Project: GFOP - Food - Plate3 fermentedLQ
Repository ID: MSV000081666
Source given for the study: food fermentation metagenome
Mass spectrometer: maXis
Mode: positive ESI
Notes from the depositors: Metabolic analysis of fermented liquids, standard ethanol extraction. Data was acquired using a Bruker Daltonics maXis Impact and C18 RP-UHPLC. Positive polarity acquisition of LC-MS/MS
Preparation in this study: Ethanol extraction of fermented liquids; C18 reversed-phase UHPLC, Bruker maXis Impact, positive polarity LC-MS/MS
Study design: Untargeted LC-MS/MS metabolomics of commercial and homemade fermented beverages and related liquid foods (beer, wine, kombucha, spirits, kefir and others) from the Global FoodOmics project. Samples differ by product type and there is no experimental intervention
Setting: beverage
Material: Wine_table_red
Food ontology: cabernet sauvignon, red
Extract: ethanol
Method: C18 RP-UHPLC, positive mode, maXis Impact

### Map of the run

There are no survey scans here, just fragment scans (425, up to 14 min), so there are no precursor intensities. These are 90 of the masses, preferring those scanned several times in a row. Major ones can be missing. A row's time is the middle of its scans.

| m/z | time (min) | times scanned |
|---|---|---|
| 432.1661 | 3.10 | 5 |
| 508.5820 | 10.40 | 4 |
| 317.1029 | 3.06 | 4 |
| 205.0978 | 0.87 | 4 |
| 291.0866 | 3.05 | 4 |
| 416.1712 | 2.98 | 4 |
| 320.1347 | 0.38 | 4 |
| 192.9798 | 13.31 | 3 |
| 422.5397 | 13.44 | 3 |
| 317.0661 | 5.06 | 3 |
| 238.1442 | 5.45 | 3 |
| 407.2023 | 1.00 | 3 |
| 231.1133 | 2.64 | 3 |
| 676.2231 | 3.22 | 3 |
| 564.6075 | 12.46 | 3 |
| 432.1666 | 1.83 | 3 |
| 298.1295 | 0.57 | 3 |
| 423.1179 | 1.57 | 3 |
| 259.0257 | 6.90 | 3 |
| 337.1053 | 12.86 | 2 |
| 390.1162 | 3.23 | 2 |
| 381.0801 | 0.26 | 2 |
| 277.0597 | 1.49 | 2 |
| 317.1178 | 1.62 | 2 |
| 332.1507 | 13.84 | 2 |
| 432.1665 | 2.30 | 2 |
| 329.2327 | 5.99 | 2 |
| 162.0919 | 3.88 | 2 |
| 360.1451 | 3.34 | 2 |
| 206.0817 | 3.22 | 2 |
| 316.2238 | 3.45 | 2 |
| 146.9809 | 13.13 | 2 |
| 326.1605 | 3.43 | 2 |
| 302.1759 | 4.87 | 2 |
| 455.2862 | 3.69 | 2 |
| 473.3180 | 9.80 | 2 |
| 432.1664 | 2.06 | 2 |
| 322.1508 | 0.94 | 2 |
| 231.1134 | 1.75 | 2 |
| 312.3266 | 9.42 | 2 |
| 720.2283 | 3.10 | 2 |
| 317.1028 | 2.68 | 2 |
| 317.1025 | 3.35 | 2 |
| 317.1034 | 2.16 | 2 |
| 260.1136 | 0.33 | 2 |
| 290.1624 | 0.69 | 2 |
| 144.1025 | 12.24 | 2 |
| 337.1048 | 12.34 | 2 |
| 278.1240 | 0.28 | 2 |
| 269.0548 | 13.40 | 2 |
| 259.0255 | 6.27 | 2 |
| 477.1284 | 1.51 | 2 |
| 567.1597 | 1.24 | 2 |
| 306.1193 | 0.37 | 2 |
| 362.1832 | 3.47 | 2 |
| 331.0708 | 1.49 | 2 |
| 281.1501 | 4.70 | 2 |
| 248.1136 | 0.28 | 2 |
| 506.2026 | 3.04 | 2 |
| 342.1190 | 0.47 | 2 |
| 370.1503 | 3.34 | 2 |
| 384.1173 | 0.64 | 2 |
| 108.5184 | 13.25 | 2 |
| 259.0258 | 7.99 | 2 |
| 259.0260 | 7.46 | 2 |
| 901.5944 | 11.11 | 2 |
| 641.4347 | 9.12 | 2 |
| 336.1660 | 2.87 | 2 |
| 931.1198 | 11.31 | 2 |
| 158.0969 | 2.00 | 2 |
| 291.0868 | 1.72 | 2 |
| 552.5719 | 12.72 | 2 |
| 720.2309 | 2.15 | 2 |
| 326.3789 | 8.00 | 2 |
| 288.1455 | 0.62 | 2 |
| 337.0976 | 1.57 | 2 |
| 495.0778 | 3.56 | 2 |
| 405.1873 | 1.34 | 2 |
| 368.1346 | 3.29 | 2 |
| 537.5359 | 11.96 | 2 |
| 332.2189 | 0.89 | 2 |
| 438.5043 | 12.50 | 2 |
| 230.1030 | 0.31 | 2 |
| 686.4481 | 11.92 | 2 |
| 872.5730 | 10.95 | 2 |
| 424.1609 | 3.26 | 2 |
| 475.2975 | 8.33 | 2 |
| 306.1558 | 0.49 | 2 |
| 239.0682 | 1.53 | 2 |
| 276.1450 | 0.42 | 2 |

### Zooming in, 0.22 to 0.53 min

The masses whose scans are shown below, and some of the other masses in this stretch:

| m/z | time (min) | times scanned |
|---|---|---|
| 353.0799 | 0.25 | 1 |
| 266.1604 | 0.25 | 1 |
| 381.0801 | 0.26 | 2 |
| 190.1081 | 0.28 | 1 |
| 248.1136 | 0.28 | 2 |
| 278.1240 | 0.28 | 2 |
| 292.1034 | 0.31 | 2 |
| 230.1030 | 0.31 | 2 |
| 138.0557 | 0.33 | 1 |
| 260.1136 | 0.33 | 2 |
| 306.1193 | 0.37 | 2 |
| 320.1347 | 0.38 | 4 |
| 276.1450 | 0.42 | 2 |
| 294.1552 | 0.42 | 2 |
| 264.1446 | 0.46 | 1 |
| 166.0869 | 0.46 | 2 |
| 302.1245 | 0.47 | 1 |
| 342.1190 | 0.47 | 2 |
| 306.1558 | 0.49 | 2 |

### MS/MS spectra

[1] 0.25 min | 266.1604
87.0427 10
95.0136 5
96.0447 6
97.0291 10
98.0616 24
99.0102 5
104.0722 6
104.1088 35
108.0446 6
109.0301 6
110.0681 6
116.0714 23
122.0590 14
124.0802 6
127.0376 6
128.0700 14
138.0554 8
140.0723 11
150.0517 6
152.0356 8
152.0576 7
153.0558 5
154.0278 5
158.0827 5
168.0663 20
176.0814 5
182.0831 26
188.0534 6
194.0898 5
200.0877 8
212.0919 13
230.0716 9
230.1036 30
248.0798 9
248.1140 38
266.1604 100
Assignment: Composition C11H24NO6+; not identified further. A better scan would help confirm this.

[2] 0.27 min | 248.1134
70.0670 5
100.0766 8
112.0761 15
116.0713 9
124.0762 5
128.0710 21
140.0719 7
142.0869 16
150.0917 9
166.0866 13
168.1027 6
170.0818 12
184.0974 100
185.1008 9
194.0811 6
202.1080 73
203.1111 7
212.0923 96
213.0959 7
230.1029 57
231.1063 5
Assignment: Composition C10H18NO6+; not identified further.
Peaks:
  100.0766: C5H10NO+ (C5H8O5 lost)
  112.0761: C6H10NO+ (C4H8O5 lost)
  116.0713: C5H10NO2+ (C5H8O4 lost)
  124.0762: C7H10NO+ (C3H8O5 lost)
  128.0710: C6H10NO2+ (C4H8O4 lost)
  140.0719: C7H10NO2+ (C3H8O4 lost)
  142.0869: C7H12NO2+ (C3H6O4 lost)
  150.0917: C9H12NO+
  166.0866: C9H12NO2+
  168.1027: C9H14NO2+ (CH4O4 lost)
  170.0818: C8H12NO3+ (C2H6O3 lost)
  184.0974: C9H14NO3+ (CH2O2 + H2O lost)
  194.0811: C10H12NO3+ (3 H2O lost)
  202.1080: C9H16NO4+ (CH2O2 lost)
  212.0923: C10H14NO4+ (2 H2O lost)
  230.1029: C10H16NO5+ (H2O lost)

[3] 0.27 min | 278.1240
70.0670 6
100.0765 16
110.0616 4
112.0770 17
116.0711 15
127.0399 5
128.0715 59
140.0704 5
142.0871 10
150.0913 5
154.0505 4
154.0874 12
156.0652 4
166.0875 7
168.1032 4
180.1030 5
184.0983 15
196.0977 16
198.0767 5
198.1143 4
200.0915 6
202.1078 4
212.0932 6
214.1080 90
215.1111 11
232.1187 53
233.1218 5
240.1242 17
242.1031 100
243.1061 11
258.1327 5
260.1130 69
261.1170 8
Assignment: C11H20NO7+; most likely C11H19NO7 as [M+H]+. No structure assigned.
Peaks:
  100.0765: C5H10NO+ (C6H10O6 lost)
  112.0770: C6H10NO+ (C5H10O6 lost)
  116.0711: C5H10NO2+ (C6H10O5 lost)
  127.0399: C6H7O3+ (C5H13NO4 lost)
  128.0715: C6H10NO2+ (C5H10O5 lost)
  140.0704: C7H10NO2+ (C4H10O5 lost)
  142.0871: C7H12NO2+ (C4H8O5 lost)
  150.0913: C9H12NO+
  154.0874: C8H12NO2+ (C3H8O5 lost)
  156.0652: C7H10NO3+ (C4H10O4 lost)
  166.0875: C9H12NO2+
  168.1032: C9H14NO2+ (C2H6O5 lost)
  180.1030: C10H14NO2+
  184.0983: C9H14NO3+ (C2H6O4 lost)
  196.0977: C10H14NO3+
  198.0767: C9H12NO4+
  200.0915: C9H14NO4+ (C2H6O3 lost)
  202.1078: C9H16NO4+ (C2H4O3 lost)
  212.0932: C10H14NO4+
  214.1080: C10H16NO4+ (CH2O2 + H2O lost)
  232.1187: C10H18NO5+ (CH2O2 lost)
  242.1031: C11H16NO5+ (2 H2O lost)
  260.1130: C11H18NO6+ (H2O lost)
Structure candidates for C11H19NO7 [M+H]+, most likely first:
  O=C(CN1CCCC1C(=O)O)C(O)C(O)C(O)CO (0.25)
  O=C(O)C1CCCN1CC1(O)OCC(O)C(O)C1O (0.12)
  N-(1-Deoxy-1-fructosyl)proline, O=C(O)C1CCCN1CC1(O)OC(CO)C(O)C1O (0.07)
  O=C(O)C1CCCN1C1C(O)OC(CO)C(O)C1O (0.05)
  something else (0.51)

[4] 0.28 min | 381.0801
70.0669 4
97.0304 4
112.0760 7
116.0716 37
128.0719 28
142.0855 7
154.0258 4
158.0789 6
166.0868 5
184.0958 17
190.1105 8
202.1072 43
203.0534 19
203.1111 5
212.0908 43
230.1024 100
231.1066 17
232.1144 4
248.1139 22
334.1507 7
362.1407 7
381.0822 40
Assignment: By mass alone: 116.0716 C5H10NO2+, 112.0760 C6H10NO+.

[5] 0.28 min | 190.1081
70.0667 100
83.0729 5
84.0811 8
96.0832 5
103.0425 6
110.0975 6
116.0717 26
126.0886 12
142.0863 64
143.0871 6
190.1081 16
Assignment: Tentative composition C8H16NO4+.

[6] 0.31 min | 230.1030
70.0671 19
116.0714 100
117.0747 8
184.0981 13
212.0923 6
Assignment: Composition C10H16NO5+; not identified further.
Peaks:
  116.0714: C5H10NO2+ (C5H6O3 lost)
  184.0981: C9H14NO3+ (CH2O2 lost)
  212.0923: C10H14NO4+ (H2O lost)

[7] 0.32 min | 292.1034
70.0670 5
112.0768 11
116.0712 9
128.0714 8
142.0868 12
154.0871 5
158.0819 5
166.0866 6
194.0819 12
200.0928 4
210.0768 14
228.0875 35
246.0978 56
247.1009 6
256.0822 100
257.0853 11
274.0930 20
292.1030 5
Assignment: Composition C11H18NO8+; not identified further. Class: Carboxylic acids and derivatives.
Peaks:
  112.0768: C6H10NO+ (C5H8O7 lost)
  116.0712: C5H10NO2+ (C6H8O6 lost)
  128.0714: C6H10NO2+ (C5H8O6 lost)
  142.0868: C7H12NO2+ (C4H6O6 lost)
  154.0871: C8H12NO2+ (C3H6O6 lost)
  158.0819: C7H12NO3+ (C4H6O5 lost)
  166.0866: C9H12NO2+ (C2H6O6 lost)
  194.0819: C10H12NO3+
  200.0928: C9H14NO4+ (C2H4O4 lost)
  210.0768: C10H12NO4+
  228.0875: C10H14NO5+ (CH2O2 + H2O lost)
  246.0978: C10H16NO6+ (CH2O2 lost)
  256.0822: C11H14NO6+ (2 H2O lost)
  274.0930: C11H16NO7+ (H2O lost)
  292.1030: C11H18NO8+ precursor

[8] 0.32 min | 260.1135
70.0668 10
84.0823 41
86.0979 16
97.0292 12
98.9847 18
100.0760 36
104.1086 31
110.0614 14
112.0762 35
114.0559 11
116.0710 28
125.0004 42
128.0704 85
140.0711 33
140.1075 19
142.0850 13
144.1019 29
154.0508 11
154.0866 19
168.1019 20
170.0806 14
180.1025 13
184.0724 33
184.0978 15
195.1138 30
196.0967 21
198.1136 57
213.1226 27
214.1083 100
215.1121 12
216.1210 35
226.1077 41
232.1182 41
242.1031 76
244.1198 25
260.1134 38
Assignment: Comes out with scan 3, and together they fit one molecule, C11H19NO7, as [M+H]+ there and [M+H-H2O]+ here. So this ion is probably C11H18NO6+.
Peaks:
  97.0292: C5H5O2+ (C6H13NO4 lost)
  100.0760: C5H10NO+ (C6H8O5 lost)
  112.0762: C6H10NO+ (C5H8O5 lost)
  114.0559: C5H8NO2+ (C6H10O4 lost)
  116.0710: C5H10NO2+ (C6H8O4 lost)
  128.0704: C6H10NO2+ (C5H8O4 lost)
  140.0711: C7H10NO2+ (C4H8O4 lost)
  140.1075: C8H14NO+ (C3H4O5 lost)
  144.1019: C7H14NO2+ (C4H4O4 lost)
  154.0508: C7H8NO3+ (C4H10O3 lost)
  154.0866: C8H12NO2+ (C3H6O4 lost)
  168.1019: C9H14NO2+ (C2H4O4 lost)
  180.1025: C10H14NO2+ (CH4O4 lost)
  184.0978: C9H14NO3+ (C2H4O3 lost)
  196.0967: C10H14NO3+ (CH2O2 + H2O lost)
  198.1136: C10H16NO3+ (CH2O3 lost)
  214.1083: C10H16NO4+ (CH2O2 lost)
  232.1182: C10H18NO5+ (CO lost)
  242.1031: C11H16NO5+ (H2O lost)
  260.1134: C11H18NO6+ precursor

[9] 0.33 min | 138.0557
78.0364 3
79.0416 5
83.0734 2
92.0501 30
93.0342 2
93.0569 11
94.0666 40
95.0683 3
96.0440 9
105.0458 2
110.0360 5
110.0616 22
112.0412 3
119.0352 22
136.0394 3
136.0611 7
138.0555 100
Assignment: Composition C7H8NO2+; not identified further. A better scan would help confirm this.

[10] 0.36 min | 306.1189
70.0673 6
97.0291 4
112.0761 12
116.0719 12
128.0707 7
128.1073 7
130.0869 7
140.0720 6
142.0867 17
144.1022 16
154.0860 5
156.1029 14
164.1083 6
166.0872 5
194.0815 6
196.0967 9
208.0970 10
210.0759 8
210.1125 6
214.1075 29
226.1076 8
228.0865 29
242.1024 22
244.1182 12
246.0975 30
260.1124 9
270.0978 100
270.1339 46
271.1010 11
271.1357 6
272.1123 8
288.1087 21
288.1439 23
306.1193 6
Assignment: C12H20NO8+; most likely C12H19NO8 as [M+H]+. No structure assigned.
Peaks:
  97.0291: C5H5O2+
  112.0761: C6H10NO+ (C6H10O7 lost)
  116.0719: C5H10NO2+ (C7H10O6 lost)
  128.0707: C6H10NO2+ (C6H10O6 lost)
  128.1073: C7H14NO+ (C5H6O7 lost)
  130.0869: C6H12NO2+ (C6H8O6 lost)
  140.0720: C7H10NO2+ (C5H10O6 lost)
  142.0867: C7H12NO2+ (C5H8O6 lost)
  144.1022: C7H14NO2+ (C5H6O6 lost)
  154.0860: C8H12NO2+ (C4H8O6 lost)
  156.1029: C8H14NO2+ (C4H6O6 lost)
  164.1083: C10H14NO+ (C2H6O7 lost)
  166.0872: C9H12NO2+ (C3H8O6 lost)
  194.0815: C10H12NO3+
  196.0967: C10H14NO3+ (C2H6O5 lost)
  208.0970: C11H14NO3+
  210.0759: C10H12NO4+
  210.1125: C11H16NO3+ (CH4O5 lost)
  214.1075: C10H16NO4+ (C2H4O4 lost)
  226.1076: C11H16NO4+ (CH4O4 lost)
  228.0865: C10H14NO5+ (C2H6O3 lost)
  242.1024: C11H16NO5+ (CH2O2 + H2O lost)
  244.1182: C11H18NO5+ (CH2O3 lost)
  246.0975: C10H16NO6+ (C2H4O2 lost)
  270.0978: C12H16NO6+ (2 H2O lost)
  288.1087: C12H18NO7+ (H2O lost)
  306.1193: C12H20NO8+ precursor

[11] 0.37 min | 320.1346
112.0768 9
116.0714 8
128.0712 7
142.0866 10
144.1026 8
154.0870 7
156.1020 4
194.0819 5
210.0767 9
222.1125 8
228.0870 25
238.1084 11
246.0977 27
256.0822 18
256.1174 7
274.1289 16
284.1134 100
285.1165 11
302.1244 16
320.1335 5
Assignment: Composition C13H22NO8+; not identified further.
Peaks:
  112.0768: C6H10NO+
  116.0714: C5H10NO2+
  128.0712: C6H10NO2+ (C7H12O6 lost)
  142.0866: C7H12NO2+ (C6H10O6 lost)
  144.1026: C7H14NO2+ (C6H8O6 lost)
  154.0870: C8H12NO2+ (C5H10O6 lost)
  156.1020: C8H14NO2+ (C5H8O6 lost)
  194.0819: C10H12NO3+
  210.0767: C10H12NO4+
  222.1125: C12H16NO3+
  228.0870: C10H14NO5+ (C3H8O3 lost)
  238.1084: C12H16NO4+
  246.0977: C10H16NO6+ (C3H6O2 lost)
  256.0822: C11H14NO6+
  274.1289: C12H20NO6+ (CH2O2 lost)
  284.1134: C13H18NO6+ (2 H2O lost)
  302.1244: C13H20NO7+ (H2O lost)
  320.1335: C13H22NO8+ precursor

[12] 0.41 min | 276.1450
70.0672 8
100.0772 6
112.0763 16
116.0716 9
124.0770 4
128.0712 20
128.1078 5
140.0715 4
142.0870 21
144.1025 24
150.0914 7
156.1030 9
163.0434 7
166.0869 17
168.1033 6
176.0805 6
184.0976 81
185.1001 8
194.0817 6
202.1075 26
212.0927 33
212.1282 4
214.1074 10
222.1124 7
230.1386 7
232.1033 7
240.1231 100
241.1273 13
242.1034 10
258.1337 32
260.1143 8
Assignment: Composition C12H22NO6+; not identified further.
Peaks:
  112.0763: C6H10NO+ (C6H12O5 lost)
  116.0716: C5H10NO2+ (C7H12O4 lost)
  124.0770: C7H10NO+ (C5H12O5 lost)
  128.0712: C6H10NO2+ (C6H12O4 lost)
  128.1078: C7H14NO+ (C5H8O5 lost)
  140.0715: C7H10NO2+ (C5H12O4 lost)
  142.0870: C7H12NO2+ (C5H10O4 lost)
  144.1025: C7H14NO2+ (C5H8O4 lost)
  150.0914: C9H12NO+
  156.1030: C8H14NO2+ (C4H8O4 lost)
  166.0869: C9H12NO2+
  168.1033: C9H14NO2+ (C3H8O4 lost)
  184.0976: C9H14NO3+ (C3H8O3 lost)
  194.0817: C10H12NO3+
  202.1075: C9H16NO4+ (C3H6O2 lost)
  212.0927: C10H14NO4+
  212.1282: C11H18NO3+ (CH2O2 + H2O lost)
  214.1074: C10H16NO4+ (C2H6O2 lost)
  222.1124: C12H16NO3+ (3 H2O lost)
  230.1386: C11H20NO4+ (CH2O2 lost)
  240.1231: C12H18NO4+ (2 H2O lost)
  242.1034: C11H16NO5+
  258.1337: C12H20NO5+ (H2O lost)
  260.1143: C11H18NO6+ (CH4 lost)

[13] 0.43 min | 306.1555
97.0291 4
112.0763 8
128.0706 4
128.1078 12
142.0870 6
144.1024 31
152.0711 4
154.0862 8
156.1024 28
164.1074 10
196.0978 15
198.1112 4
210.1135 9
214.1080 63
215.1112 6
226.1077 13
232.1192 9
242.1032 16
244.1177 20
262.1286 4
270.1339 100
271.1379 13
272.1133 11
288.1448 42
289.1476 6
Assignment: C13H24NO7+; most likely C13H23NO7 as [M+H]+. No structure assigned.
Peaks:
  97.0291: C5H5O2+
  112.0763: C6H10NO+ (C7H14O6 lost)
  128.0706: C6H10NO2+ (C7H14O5 lost)
  128.1078: C7H14NO+ (C6H10O6 lost)
  142.0870: C7H12NO2+ (C6H12O5 lost)
  144.1024: C7H14NO2+ (C6H10O5 lost)
  152.0711: C8H10NO2+
  154.0862: C8H12NO2+ (C5H12O5 lost)
  156.1024: C8H14NO2+ (C5H10O5 lost)
  164.1074: C10H14NO+
  196.0978: C10H14NO3+
  210.1135: C11H16NO3+
  214.1080: C10H16NO4+ (C3H8O3 lost)
  226.1077: C11H16NO4+
  232.1192: C10H18NO5+ (C3H6O2 lost)
  242.1032: C11H16NO5+
  244.1177: C11H18NO5+ (C2H6O2 lost)
  262.1286: C11H20NO6+ (C2H4O lost)
  270.1339: C13H20NO5+ (2 H2O lost)
  272.1133: C12H18NO6+
  288.1448: C13H22NO6+ (H2O lost)
Structure candidates for C13H23NO7 [M+H]+, most likely first:
  CCOC(=O)C1CCCN1CC(=O)C(O)C(O)C(O)CO (in silico) (0.15)
  CCOC(=O)C1CCCN1CC1(O)OC(CO)C(O)C1O (in silico) (0.03)
  CCOC(=O)C1CCCN1CC1(O)OCC(O)C(O)C1O (in silico) (0.03)
  something else (0.79)

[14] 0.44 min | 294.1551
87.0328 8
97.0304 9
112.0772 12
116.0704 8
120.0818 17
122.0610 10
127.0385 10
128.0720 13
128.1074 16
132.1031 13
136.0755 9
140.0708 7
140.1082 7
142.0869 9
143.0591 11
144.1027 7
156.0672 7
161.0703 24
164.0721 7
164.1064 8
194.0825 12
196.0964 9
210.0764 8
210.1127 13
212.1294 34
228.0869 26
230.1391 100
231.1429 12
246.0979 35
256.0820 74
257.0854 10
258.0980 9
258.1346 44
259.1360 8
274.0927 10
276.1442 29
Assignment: C12H24NO7+; most likely C12H23NO7 as [M+H]+. No structure assigned.
Peaks:
  116.0704: C5H10NO2+ (C7H14O5 lost)
  120.0818: C8H10N+
  122.0610: C7H8NO+
  127.0385: C6H7O3+
  128.1074: C7H14NO+ (C5H10O6 lost)
  132.1031: C6H14NO2+ (C6H10O5 lost)
  136.0755: C8H10NO+
  140.0708: C7H10NO2+
  140.1082: C8H14NO+ (C4H10O6 lost)
  142.0869: C7H12NO2+ (C5H12O5 lost)
  144.1027: C7H14NO2+ (C5H10O5 lost)
  164.0721: C9H10NO2+
  194.0825: C10H12NO3+
  210.0764: C10H12NO4+
  210.1127: C11H16NO3+
  212.1294: C11H18NO3+
  228.0869: C10H14NO5+
  230.1391: C11H20NO4+ (CH2O2 + H2O lost)
  246.0979: C10H16NO6+
  258.1346: C12H20NO5+ (2 H2O lost)
  276.1442: C12H22NO6+ (H2O lost)

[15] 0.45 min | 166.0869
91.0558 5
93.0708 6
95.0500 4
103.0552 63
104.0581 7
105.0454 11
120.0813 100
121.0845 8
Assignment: Level 2: Phenylalanine | C9H11NO2 | [M+H]+ | c1cccc(CC(N)C(=O)O)c1.
Peaks:
  93.0708: C7H9+ from *Cc1ccccc1
  95.0500: C6H7O+ (C3H5NO lost)
  103.0552: C8H7+ (CH5NO2 lost)
  120.0813: C8H10N+ phenylalanine immonium

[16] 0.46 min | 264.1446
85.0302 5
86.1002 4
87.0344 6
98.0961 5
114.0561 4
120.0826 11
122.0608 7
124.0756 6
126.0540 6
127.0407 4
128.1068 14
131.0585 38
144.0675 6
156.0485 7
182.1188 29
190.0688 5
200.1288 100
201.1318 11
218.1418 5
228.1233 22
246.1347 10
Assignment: C11H22NO6+; most likely C11H21NO6 as [M+H]+. No structure assigned.
Peaks:
  98.0961: C6H12N+ (C5H10O6 lost)
  114.0561: C5H8NO2+ (C6H14O4 lost)
  122.0608: C7H8NO+
  124.0756: C7H10NO+
  128.1068: C7H14NO+ (C4H8O5 lost)
  182.1188: C10H16NO2+
  200.1288: C10H18NO3+ (CH2O2 + H2O lost)
  228.1233: C11H18NO4+ (2 H2O lost)
  246.1347: C11H20NO5+ (H2O lost)
Structure candidates for C11H21NO6 [M+H]+, most likely first:
  CC(C)CC(NCC(=O)C(O)C(O)CO)C(=O)O (0.19)
  CC(C)CC(NCC1(O)OCC(O)C1O)C(=O)O (in silico) (0.16)
  something else (0.65)

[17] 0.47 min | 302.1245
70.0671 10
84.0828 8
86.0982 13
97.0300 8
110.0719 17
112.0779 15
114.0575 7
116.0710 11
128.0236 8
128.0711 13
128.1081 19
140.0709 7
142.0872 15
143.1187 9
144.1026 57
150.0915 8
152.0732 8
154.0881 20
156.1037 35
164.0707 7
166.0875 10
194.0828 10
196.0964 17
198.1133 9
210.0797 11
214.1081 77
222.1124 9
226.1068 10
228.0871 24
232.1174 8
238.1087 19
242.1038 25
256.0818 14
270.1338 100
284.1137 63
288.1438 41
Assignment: Tentative composition C13H20NO7+.
Peaks:
  116.0710: C5H10NO2+ (C8H10O5 lost)
  128.0711: C6H10NO2+ (C7H10O5 lost)
  128.1081: C7H14NO+ (C6H6O6 lost)
  140.0709: C7H10NO2+ (C6H10O5 lost)
  142.0872: C7H12NO2+ (C6H8O5 lost)
  144.1026: C7H14NO2+ (C6H6O5 lost)
  150.0915: C9H12NO+ (C4H8O6 lost)
  164.0707: C9H10NO2+ (C4H10O5 lost)
  166.0875: C9H12NO2+ (C4H8O5 lost)
  198.1133: C10H16NO3+ (C3H4O4 lost)
  214.1081: C10H16NO4+ (C3H4O3 lost)
  222.1124: C12H16NO3+ (CH4O4 lost)
  228.0871: C10H14NO5+ (C3H6O2 lost)
  238.1087: C12H16NO4+ (CH2O2 + H2O lost)
  242.1038: C11H16NO5+ (C2H4O2 lost)
  256.0818: C11H14NO6+ (C2H6O lost)
  284.1137: C13H18NO6+ (H2O lost)

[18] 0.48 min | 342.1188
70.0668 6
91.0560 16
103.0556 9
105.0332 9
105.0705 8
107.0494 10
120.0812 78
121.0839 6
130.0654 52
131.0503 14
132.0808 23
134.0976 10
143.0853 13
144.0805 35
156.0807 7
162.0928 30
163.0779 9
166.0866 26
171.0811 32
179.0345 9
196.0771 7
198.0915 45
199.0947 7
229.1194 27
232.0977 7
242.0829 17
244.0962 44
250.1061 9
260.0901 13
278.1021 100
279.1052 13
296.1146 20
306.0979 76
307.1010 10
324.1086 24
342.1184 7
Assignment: C15H20NO8+; most likely C15H19NO8 as [M+H]+. No structure assigned. Class: Carboxylic acids and derivatives.
Peaks:
  105.0332: C7H5O+
  105.0705: C8H9+
  107.0494: C7H7O+
  120.0812: C8H10N+
  130.0654: C9H8N+
  131.0503: C9H7O+
  132.0808: C9H10N+
  134.0976: C9H12N+
  143.0853: C11H11+ (C4H9NO8 lost)
  144.0805: C10H10N+ (C5H10O8 lost)
  156.0807: C11H10N+ (C4H10O8 lost)
  162.0928: C10H12NO+ (C5H8O7 lost)
  166.0866: C9H12NO2+ (C6H8O6 lost)
  171.0811: C12H11O+ (C3H9NO7 lost)
  179.0345: C9H7O4+ (C6H13NO4 lost)
  196.0771: C13H10NO+
  198.0915: C13H12NO+
  232.0977: C13H14NO3+ (C2H6O5 lost)
  242.0829: C14H12NO3+
  260.0901: C11H16O7+•
  278.1021: C14H16NO5+ (CH2O2 + H2O lost)
  296.1146: C14H18NO6+ (CH2O2 lost)
  306.0979: C15H16NO6+ (2 H2O lost)
  324.1086: C15H18NO7+ (H2O lost)
  342.1184: C15H20NO8+ precursor
Structure candidates for C15H19NO8 [M+H]+, most likely first:
  O=C(O)C(Cc1ccccc1)NCC(=O)C(O)C(O)C(O)C(=O)O (0.13)
  O=C(O)C(Cc1ccccc1)NC(=O)C1OC(O)C(O)C(O)C1O (in silico) (0.11)
  something else (0.76)

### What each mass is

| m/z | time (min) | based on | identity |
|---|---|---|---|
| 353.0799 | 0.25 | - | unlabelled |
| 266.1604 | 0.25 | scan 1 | probably C11H24NO6+ |
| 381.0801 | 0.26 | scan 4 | unlabelled |
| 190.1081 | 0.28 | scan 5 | tentatively C8H16NO4+ |
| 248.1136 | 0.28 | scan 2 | C10H18NO6+ |
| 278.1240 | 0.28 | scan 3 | probably C11H19NO7 [M+H]+ |
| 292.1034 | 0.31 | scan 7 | C11H18NO8+ |
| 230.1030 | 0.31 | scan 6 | C10H16NO5+ |
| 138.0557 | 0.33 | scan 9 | probably C7H8NO2+ |
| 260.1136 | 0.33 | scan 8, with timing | probably [M+H-H2O]+ of the molecule that gives 278.1240 (C11H19NO7) |
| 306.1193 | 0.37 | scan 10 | probably C12H19NO8 [M+H]+ |
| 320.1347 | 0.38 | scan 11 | C13H22NO8+ |
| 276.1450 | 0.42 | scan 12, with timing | probably [M+H-H2O]+ of the molecule that gives 294.1552 (C12H23NO7) |
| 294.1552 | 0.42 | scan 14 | probably C12H23NO7 [M+H]+ |
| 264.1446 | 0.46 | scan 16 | probably C11H21NO6 [M+H]+ |
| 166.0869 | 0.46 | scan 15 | putatively Phenylalanine, C9H11NO2 [M+H]+ |
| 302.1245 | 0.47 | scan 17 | tentatively C13H20NO7+ |
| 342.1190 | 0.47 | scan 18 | probably C15H19NO8 [M+H]+ |
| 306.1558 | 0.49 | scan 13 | probably C13H23NO7 [M+H]+ |

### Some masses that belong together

- At 0.28 min, 2 masses probably come from one molecule, C11H19NO7: 278.1240 [M+H]+ and 260.1136 [M+H-H2O]+.
- At 0.42 min, 2 masses probably come from one molecule, C12H23NO7: 294.1552 [M+H]+ and 276.1450 [M+H-H2O]+.